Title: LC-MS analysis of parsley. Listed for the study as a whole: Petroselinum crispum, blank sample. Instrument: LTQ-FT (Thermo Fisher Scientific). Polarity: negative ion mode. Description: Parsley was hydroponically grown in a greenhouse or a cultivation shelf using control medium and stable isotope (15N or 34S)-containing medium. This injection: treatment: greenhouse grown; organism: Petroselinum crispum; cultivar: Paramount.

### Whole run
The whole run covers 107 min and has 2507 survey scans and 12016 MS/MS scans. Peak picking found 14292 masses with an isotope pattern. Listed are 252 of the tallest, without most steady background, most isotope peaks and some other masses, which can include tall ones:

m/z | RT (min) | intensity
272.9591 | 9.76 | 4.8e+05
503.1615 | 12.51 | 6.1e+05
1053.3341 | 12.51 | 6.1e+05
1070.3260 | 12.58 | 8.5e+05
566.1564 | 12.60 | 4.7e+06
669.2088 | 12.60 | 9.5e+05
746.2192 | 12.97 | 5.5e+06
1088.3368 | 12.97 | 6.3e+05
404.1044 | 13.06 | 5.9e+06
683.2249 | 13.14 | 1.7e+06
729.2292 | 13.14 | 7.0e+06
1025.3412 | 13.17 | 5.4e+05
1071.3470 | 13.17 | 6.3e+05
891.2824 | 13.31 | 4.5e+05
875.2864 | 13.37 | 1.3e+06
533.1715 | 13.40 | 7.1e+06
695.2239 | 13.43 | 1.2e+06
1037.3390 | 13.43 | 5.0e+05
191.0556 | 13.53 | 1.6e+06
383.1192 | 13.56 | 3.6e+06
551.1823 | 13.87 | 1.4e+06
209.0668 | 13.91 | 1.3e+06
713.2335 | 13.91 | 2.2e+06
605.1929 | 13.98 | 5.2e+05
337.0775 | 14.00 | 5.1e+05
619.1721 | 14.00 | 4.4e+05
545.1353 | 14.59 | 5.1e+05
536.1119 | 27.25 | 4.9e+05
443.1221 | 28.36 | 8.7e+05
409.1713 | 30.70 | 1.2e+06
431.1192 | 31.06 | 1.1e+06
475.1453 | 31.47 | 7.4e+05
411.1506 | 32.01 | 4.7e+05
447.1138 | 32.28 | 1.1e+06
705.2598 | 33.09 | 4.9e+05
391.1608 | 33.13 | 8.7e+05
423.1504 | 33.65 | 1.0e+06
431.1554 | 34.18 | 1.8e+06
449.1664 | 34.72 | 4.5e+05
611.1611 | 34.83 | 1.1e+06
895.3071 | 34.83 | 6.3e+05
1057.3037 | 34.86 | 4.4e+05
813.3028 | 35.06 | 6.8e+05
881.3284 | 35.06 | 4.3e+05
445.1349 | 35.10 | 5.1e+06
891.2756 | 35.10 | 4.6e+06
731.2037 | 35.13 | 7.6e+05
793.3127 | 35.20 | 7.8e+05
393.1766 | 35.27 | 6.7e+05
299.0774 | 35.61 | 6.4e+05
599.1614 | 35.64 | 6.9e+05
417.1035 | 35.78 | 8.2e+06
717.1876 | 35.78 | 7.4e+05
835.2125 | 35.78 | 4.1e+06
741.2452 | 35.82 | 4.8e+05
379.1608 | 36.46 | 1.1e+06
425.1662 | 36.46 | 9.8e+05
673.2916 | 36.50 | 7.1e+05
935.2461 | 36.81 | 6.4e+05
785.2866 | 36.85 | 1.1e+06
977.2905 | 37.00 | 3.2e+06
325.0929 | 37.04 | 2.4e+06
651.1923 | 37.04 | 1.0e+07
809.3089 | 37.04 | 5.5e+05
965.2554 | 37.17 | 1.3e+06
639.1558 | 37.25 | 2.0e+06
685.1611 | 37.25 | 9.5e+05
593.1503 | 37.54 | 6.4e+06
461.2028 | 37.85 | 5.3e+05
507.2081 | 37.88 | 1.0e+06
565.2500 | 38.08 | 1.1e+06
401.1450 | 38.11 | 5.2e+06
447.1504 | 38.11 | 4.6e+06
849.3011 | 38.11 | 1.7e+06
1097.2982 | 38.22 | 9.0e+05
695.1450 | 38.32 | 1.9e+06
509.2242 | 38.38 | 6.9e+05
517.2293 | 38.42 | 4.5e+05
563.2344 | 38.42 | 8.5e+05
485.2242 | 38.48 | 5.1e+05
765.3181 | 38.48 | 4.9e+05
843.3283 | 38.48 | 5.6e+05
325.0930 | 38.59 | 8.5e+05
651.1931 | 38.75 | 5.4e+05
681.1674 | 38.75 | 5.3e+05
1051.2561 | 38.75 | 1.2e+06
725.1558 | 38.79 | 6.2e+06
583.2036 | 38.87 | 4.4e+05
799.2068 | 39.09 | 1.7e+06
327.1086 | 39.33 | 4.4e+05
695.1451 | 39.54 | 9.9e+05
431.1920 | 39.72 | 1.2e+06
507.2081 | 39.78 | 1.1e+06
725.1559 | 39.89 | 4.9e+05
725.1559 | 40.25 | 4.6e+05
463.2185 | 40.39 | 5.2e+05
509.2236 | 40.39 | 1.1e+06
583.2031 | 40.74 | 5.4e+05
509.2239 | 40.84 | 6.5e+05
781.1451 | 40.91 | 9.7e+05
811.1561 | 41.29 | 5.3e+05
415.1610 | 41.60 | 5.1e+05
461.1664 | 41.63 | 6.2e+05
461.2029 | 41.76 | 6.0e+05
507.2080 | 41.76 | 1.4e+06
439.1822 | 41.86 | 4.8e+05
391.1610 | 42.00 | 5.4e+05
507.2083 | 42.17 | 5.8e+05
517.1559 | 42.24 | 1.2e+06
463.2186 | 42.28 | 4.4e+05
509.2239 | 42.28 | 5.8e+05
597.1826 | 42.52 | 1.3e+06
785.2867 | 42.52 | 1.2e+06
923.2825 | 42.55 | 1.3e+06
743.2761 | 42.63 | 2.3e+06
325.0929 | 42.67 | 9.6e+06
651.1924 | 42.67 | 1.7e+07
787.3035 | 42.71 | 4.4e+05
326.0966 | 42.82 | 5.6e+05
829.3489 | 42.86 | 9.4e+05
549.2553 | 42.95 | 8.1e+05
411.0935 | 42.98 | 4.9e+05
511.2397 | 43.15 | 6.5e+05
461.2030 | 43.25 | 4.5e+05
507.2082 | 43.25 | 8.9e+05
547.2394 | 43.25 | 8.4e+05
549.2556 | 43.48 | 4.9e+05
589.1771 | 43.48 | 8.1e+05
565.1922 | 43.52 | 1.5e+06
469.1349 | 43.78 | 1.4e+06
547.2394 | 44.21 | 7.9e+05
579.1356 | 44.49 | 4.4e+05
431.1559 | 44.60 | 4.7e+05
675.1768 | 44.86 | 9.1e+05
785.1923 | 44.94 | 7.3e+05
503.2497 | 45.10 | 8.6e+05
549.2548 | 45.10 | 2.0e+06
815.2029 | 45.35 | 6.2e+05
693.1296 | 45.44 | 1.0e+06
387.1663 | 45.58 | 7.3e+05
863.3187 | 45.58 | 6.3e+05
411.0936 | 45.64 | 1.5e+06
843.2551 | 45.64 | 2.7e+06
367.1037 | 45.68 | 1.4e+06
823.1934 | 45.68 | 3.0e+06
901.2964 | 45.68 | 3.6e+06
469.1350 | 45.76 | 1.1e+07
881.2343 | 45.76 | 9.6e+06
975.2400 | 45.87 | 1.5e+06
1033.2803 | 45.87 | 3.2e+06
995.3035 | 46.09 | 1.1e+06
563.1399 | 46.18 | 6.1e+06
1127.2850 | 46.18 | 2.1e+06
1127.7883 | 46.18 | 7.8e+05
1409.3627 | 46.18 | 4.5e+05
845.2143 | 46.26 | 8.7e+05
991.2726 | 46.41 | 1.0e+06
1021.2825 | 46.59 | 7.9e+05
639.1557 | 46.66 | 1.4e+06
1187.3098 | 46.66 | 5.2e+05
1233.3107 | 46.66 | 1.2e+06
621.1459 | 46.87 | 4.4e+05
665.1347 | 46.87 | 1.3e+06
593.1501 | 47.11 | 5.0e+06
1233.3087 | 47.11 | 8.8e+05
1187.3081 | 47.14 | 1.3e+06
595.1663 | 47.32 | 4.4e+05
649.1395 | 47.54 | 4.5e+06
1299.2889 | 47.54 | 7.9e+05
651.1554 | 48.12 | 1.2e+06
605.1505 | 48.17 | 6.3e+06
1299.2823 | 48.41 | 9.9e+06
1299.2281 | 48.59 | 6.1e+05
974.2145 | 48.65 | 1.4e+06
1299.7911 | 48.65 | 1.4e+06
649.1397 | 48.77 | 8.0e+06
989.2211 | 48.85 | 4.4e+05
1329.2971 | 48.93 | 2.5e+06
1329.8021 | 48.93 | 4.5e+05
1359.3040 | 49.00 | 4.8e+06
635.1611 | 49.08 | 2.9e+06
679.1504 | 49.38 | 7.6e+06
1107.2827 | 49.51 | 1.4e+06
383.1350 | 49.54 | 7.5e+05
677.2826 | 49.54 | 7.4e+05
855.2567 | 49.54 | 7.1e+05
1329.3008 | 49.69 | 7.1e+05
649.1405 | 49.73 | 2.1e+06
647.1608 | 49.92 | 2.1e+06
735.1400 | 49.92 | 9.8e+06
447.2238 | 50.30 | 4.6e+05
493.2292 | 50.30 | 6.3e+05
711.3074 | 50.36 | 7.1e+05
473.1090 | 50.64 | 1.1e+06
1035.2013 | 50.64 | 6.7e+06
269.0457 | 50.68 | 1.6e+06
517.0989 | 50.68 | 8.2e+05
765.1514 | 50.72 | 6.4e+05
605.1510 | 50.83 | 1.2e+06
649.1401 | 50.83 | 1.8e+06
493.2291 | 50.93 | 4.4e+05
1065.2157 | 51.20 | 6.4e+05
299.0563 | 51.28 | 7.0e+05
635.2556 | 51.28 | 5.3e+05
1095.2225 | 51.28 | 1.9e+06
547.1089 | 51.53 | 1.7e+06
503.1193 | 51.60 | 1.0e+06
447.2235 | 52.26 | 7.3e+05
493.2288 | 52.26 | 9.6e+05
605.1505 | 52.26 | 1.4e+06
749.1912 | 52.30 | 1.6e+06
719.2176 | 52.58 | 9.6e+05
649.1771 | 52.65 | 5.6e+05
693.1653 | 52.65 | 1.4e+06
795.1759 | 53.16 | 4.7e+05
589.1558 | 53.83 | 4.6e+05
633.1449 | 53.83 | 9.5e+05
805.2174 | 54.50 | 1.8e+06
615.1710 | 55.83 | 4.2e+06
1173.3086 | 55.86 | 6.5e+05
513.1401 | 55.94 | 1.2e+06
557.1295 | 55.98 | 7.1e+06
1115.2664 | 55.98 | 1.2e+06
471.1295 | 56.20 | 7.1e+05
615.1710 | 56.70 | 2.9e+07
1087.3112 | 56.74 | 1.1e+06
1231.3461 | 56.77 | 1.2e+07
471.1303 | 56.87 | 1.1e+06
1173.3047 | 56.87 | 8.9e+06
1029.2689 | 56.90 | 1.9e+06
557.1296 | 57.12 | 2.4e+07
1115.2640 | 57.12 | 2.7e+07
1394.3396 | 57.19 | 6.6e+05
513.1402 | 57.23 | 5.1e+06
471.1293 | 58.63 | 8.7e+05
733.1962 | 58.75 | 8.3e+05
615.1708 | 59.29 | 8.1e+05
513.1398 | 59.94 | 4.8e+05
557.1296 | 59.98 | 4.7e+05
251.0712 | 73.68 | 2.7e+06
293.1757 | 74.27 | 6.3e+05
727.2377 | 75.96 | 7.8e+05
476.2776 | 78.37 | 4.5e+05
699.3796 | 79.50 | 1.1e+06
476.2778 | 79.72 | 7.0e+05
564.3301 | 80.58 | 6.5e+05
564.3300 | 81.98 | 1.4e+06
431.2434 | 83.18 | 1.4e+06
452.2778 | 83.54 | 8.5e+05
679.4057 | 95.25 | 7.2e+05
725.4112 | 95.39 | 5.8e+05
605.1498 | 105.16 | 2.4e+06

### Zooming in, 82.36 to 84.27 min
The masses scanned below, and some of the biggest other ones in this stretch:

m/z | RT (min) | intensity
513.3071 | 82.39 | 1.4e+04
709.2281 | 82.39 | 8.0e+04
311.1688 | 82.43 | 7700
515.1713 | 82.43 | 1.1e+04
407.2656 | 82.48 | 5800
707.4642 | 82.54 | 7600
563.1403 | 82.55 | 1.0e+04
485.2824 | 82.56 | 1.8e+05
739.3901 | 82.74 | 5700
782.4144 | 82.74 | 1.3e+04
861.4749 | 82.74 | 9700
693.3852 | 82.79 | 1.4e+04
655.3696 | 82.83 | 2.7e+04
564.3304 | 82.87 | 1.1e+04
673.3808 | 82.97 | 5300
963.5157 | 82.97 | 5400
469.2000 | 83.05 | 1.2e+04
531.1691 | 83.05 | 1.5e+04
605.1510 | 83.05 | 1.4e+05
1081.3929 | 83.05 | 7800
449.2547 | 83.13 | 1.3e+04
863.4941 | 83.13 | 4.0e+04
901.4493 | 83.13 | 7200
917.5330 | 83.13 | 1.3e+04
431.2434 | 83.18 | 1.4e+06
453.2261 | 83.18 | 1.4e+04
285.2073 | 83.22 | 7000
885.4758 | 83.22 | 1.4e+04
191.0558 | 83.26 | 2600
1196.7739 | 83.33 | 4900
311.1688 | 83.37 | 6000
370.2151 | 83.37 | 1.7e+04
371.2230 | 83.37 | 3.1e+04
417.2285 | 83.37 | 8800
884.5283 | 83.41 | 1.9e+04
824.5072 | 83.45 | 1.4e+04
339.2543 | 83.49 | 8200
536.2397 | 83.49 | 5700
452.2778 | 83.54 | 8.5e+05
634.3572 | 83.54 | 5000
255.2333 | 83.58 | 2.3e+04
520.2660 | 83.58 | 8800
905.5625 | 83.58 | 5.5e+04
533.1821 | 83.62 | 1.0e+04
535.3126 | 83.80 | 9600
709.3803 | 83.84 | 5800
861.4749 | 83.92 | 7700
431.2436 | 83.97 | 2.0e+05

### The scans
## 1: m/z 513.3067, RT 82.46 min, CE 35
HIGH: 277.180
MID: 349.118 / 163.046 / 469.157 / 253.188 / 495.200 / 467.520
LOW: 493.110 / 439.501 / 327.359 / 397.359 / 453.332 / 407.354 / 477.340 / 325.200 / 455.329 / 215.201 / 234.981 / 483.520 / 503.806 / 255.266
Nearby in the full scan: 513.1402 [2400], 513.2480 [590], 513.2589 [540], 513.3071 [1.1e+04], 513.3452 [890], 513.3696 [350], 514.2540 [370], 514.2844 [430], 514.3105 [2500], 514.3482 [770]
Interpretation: Tentative composition C27H45O9-.

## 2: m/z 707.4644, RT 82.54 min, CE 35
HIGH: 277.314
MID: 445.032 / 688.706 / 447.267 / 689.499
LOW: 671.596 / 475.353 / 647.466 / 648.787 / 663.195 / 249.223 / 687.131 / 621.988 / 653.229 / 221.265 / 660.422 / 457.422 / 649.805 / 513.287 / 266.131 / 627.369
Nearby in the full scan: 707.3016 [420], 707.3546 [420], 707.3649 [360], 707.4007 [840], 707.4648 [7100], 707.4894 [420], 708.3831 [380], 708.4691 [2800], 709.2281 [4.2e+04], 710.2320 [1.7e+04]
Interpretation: Tentative composition C40H68O8P-. A better scan would help confirm this. Much of the strong signal is not assigned to this ion.

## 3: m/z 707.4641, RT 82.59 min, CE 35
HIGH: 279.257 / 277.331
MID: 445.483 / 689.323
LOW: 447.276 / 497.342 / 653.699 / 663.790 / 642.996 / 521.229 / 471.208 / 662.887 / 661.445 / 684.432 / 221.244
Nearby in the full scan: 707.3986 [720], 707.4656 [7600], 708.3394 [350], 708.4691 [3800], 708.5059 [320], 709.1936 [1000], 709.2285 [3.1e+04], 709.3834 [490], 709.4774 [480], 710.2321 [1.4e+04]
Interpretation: Tentative composition C40H68O8P-. A better scan would help confirm this. Much of the strong signal is not assigned to this ion.

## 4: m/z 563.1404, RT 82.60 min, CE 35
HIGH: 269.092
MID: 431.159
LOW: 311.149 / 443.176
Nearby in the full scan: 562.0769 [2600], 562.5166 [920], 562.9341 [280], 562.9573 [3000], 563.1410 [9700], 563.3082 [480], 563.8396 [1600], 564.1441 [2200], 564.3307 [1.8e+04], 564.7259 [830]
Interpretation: Formula candidates: C18H33N2O14P2-, score 0.30. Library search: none.

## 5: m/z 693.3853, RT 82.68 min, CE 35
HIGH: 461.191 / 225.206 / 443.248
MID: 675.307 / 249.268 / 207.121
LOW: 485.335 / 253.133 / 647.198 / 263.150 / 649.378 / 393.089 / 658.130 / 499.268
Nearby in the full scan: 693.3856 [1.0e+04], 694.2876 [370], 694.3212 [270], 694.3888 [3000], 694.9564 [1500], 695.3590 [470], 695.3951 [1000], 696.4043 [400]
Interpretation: Tentative composition C37H57O12-. A better scan would help confirm this. Much of the strong signal is not assigned to this ion.

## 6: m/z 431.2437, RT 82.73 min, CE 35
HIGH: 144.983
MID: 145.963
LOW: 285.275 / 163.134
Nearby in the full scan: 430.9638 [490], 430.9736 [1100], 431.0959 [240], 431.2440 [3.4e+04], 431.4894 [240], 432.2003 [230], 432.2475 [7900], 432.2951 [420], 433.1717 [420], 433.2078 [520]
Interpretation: Tentative composition C25H35O6-. Much of the strong signal is not assigned to this ion.

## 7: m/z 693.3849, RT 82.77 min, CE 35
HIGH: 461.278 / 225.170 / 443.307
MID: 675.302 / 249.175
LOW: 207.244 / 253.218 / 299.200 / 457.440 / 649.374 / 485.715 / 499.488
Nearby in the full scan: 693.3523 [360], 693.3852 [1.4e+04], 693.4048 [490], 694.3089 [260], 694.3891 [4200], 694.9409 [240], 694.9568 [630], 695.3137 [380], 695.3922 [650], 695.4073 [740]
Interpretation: Tentative composition C37H57O12-. A better scan would help confirm this.

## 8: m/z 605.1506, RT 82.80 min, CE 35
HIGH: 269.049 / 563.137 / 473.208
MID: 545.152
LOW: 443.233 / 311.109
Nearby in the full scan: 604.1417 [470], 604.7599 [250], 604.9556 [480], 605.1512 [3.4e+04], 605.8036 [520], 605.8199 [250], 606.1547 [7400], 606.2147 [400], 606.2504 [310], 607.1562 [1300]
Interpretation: The ion is C28H29O15-. A better scan would help confirm this.

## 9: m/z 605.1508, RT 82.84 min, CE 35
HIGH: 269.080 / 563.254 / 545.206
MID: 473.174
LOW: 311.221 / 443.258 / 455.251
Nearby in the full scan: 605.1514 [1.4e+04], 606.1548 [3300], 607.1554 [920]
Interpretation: The ion is C28H29O15-. A better scan would help confirm this. Much of the strong signal is not assigned to this ion.

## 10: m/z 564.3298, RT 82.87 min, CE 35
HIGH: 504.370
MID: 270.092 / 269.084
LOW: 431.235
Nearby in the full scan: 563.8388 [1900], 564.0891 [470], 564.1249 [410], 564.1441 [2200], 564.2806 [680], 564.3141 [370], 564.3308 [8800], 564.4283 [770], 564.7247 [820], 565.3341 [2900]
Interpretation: The ion is C27H51NO9P-. A better scan would help confirm this. Much of the strong signal is not assigned to this ion.

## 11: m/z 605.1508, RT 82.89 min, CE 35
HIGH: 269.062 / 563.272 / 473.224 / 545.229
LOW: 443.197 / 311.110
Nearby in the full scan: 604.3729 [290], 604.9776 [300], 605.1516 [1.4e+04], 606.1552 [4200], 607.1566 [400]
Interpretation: The ion is C28H29O15-. A better scan would help confirm this. Much of the strong signal is not assigned to this ion.

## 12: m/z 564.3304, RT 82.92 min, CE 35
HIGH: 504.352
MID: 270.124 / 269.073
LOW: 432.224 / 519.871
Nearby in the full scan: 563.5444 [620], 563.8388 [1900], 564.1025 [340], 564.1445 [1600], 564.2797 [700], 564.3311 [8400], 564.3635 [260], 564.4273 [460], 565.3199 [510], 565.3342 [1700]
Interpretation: Formula candidates: C27H51NO9P-, score 0.86. If right, neutral C27H52NO9P, [M-H]-. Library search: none.

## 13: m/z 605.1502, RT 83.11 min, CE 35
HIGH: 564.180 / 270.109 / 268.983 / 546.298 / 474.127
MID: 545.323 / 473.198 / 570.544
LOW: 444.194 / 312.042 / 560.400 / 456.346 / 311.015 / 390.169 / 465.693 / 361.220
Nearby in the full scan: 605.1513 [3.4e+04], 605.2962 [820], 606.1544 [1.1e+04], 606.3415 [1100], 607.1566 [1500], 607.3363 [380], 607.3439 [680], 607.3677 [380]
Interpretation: Tentative composition C28H29O15-. A better scan would help confirm this. Much of the strong signal is not assigned to this ion.

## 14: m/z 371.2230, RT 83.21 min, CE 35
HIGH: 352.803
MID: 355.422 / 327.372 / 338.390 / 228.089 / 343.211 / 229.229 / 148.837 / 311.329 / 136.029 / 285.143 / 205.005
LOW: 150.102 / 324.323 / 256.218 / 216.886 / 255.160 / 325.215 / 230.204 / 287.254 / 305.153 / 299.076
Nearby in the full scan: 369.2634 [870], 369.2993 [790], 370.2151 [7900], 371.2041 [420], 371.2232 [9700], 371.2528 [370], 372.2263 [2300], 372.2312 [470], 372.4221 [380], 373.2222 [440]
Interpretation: Tentative composition C23H31O4-. A better scan would help confirm this. Much of the strong signal is not assigned to this ion.

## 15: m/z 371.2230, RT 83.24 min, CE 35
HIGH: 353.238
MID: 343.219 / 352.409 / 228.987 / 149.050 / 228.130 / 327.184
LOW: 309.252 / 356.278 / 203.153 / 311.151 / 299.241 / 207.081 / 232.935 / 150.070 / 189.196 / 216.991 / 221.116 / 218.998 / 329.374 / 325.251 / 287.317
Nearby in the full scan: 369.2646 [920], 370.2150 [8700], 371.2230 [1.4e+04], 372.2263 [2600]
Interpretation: Tentative composition C23H31O4-. A better scan would help confirm this. Much of the strong signal is not assigned to this ion.

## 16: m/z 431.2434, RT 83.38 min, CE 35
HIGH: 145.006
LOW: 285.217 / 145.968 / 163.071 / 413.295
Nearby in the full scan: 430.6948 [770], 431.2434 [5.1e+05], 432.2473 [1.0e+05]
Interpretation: Tentative composition C25H35O6-. A better scan would help confirm this. Much of the strong signal is not assigned to this ion.

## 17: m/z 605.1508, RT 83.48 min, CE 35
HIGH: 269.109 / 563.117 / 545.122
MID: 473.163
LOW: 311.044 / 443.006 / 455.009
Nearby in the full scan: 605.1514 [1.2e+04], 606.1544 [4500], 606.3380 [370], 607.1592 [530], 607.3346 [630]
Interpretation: Tentative composition C28H29O15-. A better scan would help confirm this. Much of the strong signal is not assigned to this ion.

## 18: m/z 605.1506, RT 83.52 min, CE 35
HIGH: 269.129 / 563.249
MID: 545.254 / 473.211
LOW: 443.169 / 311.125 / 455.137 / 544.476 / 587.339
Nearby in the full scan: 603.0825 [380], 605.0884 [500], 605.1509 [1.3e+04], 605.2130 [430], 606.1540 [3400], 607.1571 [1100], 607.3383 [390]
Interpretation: Tentative composition C28H29O15-. A better scan would help confirm this. Much of the strong signal is not assigned to this ion.

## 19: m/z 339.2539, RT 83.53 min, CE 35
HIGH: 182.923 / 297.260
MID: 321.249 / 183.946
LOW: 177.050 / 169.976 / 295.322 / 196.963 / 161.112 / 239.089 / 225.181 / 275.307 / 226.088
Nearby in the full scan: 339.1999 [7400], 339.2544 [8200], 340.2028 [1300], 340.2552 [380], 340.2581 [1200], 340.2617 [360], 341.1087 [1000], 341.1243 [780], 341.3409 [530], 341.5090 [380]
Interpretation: Tentative composition C20H35O4-. A better scan would help confirm this. Much of the strong signal is not assigned to this ion.

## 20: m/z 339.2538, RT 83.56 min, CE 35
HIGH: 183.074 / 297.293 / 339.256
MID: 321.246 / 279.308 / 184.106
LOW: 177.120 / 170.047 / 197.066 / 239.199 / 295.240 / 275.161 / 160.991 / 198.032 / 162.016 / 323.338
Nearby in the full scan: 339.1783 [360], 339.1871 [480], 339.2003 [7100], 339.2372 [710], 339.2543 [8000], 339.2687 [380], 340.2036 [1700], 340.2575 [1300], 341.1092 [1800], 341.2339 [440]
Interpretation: Tentative composition C20H35O4-. A better scan would help confirm this. Much of the strong signal is not assigned to this ion. The spectrum may be mixed.

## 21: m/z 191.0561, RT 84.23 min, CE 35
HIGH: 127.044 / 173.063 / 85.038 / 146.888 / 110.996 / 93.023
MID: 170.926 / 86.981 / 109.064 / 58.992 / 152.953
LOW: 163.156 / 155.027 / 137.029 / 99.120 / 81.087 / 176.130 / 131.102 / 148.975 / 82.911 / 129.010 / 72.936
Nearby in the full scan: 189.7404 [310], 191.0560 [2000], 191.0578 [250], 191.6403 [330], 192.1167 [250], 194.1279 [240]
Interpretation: Tentative composition C7H11O6-. Much of the strong signal is not assigned to this ion.

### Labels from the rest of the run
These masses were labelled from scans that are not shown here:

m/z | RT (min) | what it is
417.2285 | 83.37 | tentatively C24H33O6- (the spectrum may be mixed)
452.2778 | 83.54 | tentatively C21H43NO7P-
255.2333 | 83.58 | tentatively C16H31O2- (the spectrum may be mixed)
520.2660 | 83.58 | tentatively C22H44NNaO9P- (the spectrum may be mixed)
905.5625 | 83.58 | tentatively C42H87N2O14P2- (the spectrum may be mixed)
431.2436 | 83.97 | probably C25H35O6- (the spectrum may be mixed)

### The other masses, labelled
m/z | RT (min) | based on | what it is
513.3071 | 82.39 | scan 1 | tentatively C27H45O9-
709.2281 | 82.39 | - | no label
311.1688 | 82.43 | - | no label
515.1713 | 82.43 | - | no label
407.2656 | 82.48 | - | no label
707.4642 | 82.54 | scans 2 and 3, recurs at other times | tentatively C40H68O8P- (the spectrum may be mixed) (perhaps background, or a peak's tail)
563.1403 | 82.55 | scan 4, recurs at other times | no label (perhaps background, or a peak's tail)
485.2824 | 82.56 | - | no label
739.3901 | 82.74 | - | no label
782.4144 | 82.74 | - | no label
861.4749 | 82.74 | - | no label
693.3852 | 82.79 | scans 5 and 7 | tentatively C37H57O12- (the spectrum may be mixed)
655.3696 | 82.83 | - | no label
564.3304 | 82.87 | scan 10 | probably C27H51NO9P- (the spectrum may be mixed)
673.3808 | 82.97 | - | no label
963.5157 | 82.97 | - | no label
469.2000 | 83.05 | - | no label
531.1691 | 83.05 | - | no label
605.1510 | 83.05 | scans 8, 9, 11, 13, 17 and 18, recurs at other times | probably C28H29O15- (perhaps background, or a peak's tail)
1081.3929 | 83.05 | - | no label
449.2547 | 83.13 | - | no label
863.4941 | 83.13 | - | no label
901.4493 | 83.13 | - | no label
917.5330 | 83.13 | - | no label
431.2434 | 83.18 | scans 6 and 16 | tentatively C25H35O6- (the spectrum may be mixed)
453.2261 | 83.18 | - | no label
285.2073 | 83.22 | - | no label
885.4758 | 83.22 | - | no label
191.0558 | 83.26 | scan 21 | tentatively C7H11O6- (the spectrum may be mixed)
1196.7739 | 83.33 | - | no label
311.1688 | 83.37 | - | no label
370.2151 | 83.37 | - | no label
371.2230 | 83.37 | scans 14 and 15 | tentatively C23H31O4- (the spectrum may be mixed)
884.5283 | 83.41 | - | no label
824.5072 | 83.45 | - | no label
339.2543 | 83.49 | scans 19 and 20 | tentatively C20H35O4- (the spectrum may be mixed)
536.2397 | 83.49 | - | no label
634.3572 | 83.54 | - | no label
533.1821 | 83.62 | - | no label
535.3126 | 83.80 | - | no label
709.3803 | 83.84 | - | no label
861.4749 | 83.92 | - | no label